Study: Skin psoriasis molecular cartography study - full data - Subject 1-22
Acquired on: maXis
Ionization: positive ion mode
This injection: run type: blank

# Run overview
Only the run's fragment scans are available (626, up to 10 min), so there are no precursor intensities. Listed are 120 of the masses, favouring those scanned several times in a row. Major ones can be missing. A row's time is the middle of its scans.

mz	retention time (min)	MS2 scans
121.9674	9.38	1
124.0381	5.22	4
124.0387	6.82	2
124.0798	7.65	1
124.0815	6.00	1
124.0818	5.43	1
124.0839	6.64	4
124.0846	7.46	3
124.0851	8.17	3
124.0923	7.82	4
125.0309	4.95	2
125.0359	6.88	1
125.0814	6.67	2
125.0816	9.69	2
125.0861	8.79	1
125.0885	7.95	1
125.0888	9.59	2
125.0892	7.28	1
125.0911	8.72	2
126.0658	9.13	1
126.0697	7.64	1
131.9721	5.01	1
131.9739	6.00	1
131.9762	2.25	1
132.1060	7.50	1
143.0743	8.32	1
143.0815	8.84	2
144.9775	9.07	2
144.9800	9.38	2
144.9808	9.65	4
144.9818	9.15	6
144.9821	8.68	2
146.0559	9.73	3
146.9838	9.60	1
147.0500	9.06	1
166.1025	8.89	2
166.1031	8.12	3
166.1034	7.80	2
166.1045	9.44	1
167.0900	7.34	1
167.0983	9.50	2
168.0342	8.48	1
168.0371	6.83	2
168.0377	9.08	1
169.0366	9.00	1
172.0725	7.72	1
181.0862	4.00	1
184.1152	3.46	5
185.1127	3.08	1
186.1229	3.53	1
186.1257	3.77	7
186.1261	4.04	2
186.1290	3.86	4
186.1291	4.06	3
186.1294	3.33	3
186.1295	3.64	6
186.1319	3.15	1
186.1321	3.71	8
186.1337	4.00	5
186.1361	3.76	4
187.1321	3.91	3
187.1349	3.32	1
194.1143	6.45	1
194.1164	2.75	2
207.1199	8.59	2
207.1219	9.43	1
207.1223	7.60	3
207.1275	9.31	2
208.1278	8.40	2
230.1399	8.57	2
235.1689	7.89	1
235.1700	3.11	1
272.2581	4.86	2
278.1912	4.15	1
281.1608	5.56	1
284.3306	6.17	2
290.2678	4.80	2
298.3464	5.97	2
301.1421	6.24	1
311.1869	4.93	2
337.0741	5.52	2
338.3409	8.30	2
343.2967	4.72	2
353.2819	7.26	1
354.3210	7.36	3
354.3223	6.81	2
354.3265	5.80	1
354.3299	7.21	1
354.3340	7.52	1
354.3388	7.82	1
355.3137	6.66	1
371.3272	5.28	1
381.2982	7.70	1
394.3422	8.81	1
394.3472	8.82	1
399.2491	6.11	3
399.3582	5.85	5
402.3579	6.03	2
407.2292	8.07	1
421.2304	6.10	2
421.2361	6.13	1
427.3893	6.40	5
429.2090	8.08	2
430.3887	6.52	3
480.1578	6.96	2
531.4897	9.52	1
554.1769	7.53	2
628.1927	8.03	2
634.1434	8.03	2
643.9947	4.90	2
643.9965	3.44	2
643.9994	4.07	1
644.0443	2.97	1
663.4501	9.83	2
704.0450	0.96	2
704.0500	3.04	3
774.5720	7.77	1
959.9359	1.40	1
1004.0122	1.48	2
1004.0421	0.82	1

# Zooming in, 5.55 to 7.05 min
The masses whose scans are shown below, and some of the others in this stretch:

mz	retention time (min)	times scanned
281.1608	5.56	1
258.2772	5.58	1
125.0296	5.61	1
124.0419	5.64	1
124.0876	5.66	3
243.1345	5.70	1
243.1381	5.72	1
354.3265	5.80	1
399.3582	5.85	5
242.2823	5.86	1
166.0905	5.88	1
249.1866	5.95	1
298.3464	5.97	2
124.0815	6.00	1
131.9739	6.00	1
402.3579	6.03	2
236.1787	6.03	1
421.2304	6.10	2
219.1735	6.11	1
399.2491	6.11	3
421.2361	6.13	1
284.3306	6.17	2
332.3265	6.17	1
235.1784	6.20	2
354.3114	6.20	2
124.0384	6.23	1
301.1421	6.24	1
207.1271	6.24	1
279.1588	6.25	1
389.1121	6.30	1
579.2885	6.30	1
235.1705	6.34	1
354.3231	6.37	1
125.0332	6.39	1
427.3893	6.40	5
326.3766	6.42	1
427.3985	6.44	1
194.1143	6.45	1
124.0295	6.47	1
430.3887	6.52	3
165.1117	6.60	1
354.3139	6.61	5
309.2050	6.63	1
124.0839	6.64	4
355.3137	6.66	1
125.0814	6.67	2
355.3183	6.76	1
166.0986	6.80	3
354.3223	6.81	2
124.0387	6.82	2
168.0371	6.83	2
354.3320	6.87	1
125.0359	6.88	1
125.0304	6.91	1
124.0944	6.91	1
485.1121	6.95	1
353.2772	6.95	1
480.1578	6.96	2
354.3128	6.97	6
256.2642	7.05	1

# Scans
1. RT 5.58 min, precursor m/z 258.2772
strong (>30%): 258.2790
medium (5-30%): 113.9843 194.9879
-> Best ion formula, uncertain: C16H36NO+. This scan alone may not settle the call.

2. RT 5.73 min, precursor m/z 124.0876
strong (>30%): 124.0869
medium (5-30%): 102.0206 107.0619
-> Best ion formula, uncertain: C6H10N3+. This scan alone may not settle the call.

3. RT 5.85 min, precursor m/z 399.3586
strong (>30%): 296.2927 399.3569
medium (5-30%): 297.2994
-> [M+H]+ of C23H46N2O3; probably pendecamaine, CCCCCCCCCCCCCCCC(=O)NCCC[N+](C)(C)CC(=O)[O-] or a near isomer. Class: Carboxylic acids and derivatives.
Peak assignments:
  296.2927 C19H38NO+
  399.3569 precursor

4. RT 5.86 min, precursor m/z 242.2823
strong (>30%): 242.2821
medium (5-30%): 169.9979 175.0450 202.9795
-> Best ion formula, uncertain: C16H36N+. This scan alone may not settle the call.

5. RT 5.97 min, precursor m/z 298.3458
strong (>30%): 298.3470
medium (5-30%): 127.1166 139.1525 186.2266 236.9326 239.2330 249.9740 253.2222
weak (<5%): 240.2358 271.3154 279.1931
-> Best ion formula, uncertain: C20H44N+.

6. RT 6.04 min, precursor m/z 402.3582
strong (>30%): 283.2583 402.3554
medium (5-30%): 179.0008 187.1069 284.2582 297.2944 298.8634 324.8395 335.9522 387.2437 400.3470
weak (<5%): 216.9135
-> Ion formula C23H48NO4+; adduct and structure open. This scan alone may not settle the call. Much of the strong signal is not assigned to this ion.

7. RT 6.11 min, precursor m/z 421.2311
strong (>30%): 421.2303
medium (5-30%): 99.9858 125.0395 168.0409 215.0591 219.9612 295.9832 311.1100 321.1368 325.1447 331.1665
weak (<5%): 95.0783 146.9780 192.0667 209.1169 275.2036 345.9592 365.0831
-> Best ion formula, uncertain: C18H39NaO7P+.

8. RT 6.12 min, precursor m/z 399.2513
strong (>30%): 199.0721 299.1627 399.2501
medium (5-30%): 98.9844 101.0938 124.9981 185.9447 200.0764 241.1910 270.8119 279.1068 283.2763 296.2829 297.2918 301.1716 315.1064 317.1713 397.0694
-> Tentatively Tri(butoxyethyl)phosphate, CCCCOCCOP(=O)(OCCOCCCC)OCCOCCCC or a related isomer (C18H39O7P, [M+H]+). Class: Organic phosphoric acids and derivatives.
Candidates for C18H39O7P [M+H]+, with the chance of each:
  Tri(butoxyethyl)phosphate, CCCCOCCOP(=O)(OCCOCCCC)OCCOCCCC, p=0.45
  tris(1-propoxypropyl) phosphate, CCCOC(CC)OP(=O)(OC(CC)OCCC)OC(CC)OCCC, p=0.05
  something else, p=0.50
Peak assignments:
  98.9844 H4O4P+
  199.0721 C6H16O5P+
  299.1627 C12H28O6P+
  317.1713 C12H30O7P+
  399.2501 precursor

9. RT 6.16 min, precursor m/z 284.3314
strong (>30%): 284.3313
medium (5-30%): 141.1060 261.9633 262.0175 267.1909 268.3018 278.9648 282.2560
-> Best ion formula, uncertain: C19H42N+.

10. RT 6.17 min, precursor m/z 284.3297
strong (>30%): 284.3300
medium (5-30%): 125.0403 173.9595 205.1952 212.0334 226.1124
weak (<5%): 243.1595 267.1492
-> Best ion formula, uncertain: C19H42N+. This scan alone may not settle the call.

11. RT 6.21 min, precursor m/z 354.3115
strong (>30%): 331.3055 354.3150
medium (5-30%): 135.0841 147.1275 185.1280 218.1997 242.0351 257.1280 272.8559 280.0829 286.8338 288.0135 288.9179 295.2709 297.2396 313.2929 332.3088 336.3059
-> Best ion formula, uncertain: C23H41NNa+. Another ion of the same compound would help confirm this. Much of the strong signal is not assigned to this ion.

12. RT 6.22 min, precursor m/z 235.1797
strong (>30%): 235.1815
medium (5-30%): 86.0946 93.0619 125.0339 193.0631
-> Best ion formula, uncertain: C14H23N2O+.

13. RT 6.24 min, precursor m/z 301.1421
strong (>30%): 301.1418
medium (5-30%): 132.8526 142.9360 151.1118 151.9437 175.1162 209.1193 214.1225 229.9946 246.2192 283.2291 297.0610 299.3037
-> Best ion formula, uncertain: C16H22NaO4+. This scan alone may not settle the call.

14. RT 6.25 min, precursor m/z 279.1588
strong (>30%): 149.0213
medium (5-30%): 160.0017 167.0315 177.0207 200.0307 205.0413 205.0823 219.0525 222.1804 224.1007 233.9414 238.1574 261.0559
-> C16H23O4+; most likely C16H22O4 as [M+H]+. No structure assigned. Much of the strong signal is not assigned to this ion.

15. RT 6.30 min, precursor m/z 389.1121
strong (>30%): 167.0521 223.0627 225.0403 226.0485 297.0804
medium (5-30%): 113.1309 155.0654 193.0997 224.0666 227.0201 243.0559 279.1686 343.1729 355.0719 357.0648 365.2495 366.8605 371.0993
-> Reads as siloxane background ion.

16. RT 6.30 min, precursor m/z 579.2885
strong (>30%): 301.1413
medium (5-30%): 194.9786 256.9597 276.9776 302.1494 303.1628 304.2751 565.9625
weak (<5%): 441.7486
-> Comes out with scan 14, and together they fit one molecule, C16H22O4, as [M+H]+ there and [2M+Na]+ here. So this ion is probably C32H44NaO8+.

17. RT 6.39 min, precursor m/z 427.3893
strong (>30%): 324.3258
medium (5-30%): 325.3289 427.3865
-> Best ion formula, uncertain: C25H51N2O3+. This scan alone may not settle the call.
Candidates for C25H50N2O3 [M+H]+, with the chance of each:
  carboxymethyl-dimethyl-[3-(octadecanoylamino)propyl]azanium, CCCCCCCCCCCCCCCCCC(=O)NCCC[N+](C)(C)CC(=O)[O-], p=0.35
  CC(C)CCCCCCCCCCCCCCC(=O)NCCC[N+](C)(C)CC(=O)[O-], p=0.06
  something else, p=0.59
Peak assignments:
  324.3258 C21H42NO+
  427.3865 precursor

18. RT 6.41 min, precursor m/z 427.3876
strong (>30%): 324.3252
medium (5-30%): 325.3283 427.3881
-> Tentatively carboxymethyl-dimethyl-[3-(octadecanoylamino)propyl]azanium, CCCCCCCCCCCCCCCCCC(=O)NCCC[N+](C)(C)CC(=O)[O-] or a related isomer (C25H50N2O3, [M+H]+).
Peak assignments:
  324.3252 C21H42NO+
  427.3881 precursor

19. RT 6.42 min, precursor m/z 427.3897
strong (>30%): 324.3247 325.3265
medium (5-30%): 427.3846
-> Tentatively carboxymethyl-dimethyl-[3-(octadecanoylamino)propyl]azanium, CCCCCCCCCCCCCCCCCC(=O)NCCC[N+](C)(C)CC(=O)[O-] or a related isomer (C25H50N2O3, [M+H]+).
Peak assignments:
  324.3247 C21H42NO+
  427.3846 precursor

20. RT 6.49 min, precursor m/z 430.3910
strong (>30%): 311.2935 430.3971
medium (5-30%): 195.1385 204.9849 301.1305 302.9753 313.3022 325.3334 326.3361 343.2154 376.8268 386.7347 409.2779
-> Tentative formulas, best first: C25H52NO4+, score 0.15.

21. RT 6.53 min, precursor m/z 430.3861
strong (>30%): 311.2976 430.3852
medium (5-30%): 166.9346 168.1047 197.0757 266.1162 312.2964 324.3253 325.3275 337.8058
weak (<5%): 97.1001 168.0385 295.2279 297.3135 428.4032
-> Best ion formula, uncertain: C25H52NO4+. This scan alone may not settle the call.

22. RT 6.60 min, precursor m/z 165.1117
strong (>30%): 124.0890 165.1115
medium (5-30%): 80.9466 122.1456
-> Best ion formula, uncertain: C6H14N4Na+. This scan alone may not settle the call.

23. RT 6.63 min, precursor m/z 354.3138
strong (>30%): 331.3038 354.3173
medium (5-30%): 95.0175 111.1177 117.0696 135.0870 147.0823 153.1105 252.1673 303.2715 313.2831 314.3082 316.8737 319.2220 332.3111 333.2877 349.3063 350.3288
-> Low-mass fragments fit 117.0696 C9H9+, 111.1177 C8H15+.

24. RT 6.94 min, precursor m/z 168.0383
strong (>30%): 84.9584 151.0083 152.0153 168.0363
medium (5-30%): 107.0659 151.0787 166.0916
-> Best ion formula, uncertain: C4H7N3NaO3+. Another ion of the same compound would help confirm this.

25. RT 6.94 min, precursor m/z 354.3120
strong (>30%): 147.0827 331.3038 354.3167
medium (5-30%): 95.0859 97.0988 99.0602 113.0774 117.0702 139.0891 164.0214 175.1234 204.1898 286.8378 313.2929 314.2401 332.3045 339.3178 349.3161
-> Low-mass fragments fit 117.0702 C9H9+, 95.0859 C7H11+.

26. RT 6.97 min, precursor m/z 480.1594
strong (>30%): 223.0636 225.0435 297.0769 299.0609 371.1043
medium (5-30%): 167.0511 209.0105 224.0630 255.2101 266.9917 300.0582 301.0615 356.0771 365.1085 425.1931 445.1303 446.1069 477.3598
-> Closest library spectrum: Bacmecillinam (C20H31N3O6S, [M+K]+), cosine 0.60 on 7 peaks; too weak to name it.

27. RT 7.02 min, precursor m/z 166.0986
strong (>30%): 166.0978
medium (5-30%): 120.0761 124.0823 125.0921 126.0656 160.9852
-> Best ion formula, uncertain: C8H12N3O+. This scan alone may not settle the call.

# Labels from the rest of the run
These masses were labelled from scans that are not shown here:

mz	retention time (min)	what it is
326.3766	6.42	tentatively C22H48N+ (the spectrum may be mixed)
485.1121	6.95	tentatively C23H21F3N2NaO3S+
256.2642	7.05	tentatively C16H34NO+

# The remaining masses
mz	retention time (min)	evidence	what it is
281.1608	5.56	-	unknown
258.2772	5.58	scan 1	tentatively C16H36NO+
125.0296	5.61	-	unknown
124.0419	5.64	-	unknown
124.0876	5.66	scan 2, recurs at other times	tentatively C6H10N3+ (perhaps background, or a peak's tail)
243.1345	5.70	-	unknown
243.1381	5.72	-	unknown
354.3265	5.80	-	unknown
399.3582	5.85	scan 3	likely pendecamaine or an isomer, C23H46N2O3 [M+H]+, usually a lab contaminant
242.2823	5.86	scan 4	tentatively C16H36N+
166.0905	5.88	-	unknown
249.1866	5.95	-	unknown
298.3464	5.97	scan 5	tentatively C20H44N+
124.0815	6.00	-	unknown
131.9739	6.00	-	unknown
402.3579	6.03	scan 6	probably C23H48NO4+ (the spectrum may be mixed)
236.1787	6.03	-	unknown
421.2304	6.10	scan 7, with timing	probably [M+Na]+ of the molecule that gives 399.2491 (tentatively Tri(butoxyethyl)phosphate or an isomer), usually a lab contaminant
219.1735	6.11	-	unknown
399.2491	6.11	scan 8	tentatively Tri(butoxyethyl)phosphate or an isomer, C18H39O7P [M+H]+, usually a lab contaminant
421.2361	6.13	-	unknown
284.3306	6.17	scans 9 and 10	tentatively C19H42N+
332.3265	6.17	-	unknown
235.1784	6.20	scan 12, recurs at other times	tentatively C14H23N2O+ (perhaps background, or a peak's tail)
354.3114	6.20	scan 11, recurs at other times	tentatively C23H41NNa+ (the spectrum may be mixed) (perhaps background, or a peak's tail)
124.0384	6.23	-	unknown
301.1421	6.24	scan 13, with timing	probably [M+Na]+ of the molecule that gives 279.1588 (C16H22O4)
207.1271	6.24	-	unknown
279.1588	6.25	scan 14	probably C16H22O4 [M+H]+ (the spectrum may be mixed)
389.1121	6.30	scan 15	probably a siloxane background ion
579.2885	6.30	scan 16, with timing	probably [2M+Na]+ of the molecule that gives 279.1588 (C16H22O4)
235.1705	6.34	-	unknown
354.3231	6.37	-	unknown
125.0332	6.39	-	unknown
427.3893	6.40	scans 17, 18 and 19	tentatively carboxymethyl-dimethyl-[3-(octadecanoylamino)propyl]azanium or an isomer, C25H50N2O3 [M+H]+, usually a lab contaminant
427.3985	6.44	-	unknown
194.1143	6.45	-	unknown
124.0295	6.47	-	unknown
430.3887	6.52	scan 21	tentatively C25H52NO4+
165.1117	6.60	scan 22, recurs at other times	tentatively C6H14N4Na+ (perhaps background, or a peak's tail)
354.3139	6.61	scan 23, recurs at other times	unknown (perhaps background, or a peak's tail)
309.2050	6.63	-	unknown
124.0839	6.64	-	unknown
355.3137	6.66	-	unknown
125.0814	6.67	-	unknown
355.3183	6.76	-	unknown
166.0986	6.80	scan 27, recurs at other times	tentatively C8H12N3O+ (perhaps background, or a peak's tail)
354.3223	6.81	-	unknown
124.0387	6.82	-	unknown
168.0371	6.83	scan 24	tentatively C4H7N3NaO3+
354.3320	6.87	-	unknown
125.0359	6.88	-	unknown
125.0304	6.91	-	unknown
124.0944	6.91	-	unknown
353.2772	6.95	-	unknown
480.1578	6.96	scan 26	unknown
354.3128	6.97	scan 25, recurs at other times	unknown (perhaps background, or a peak's tail)

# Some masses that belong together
- At 6.11 min, 2 masses probably come from one molecule, tentatively Tri(butoxyethyl)phosphate or an isomer (C18H39O7P), usually a lab contaminant: 399.2491 [M+H]+ and 421.2304 [M+Na]+.
- At 6.25 min, 3 masses probably come from one molecule, C16H22O4: 279.1588 [M+H]+, 301.1421 [M+Na]+ and 579.2885 [2M+Na]+.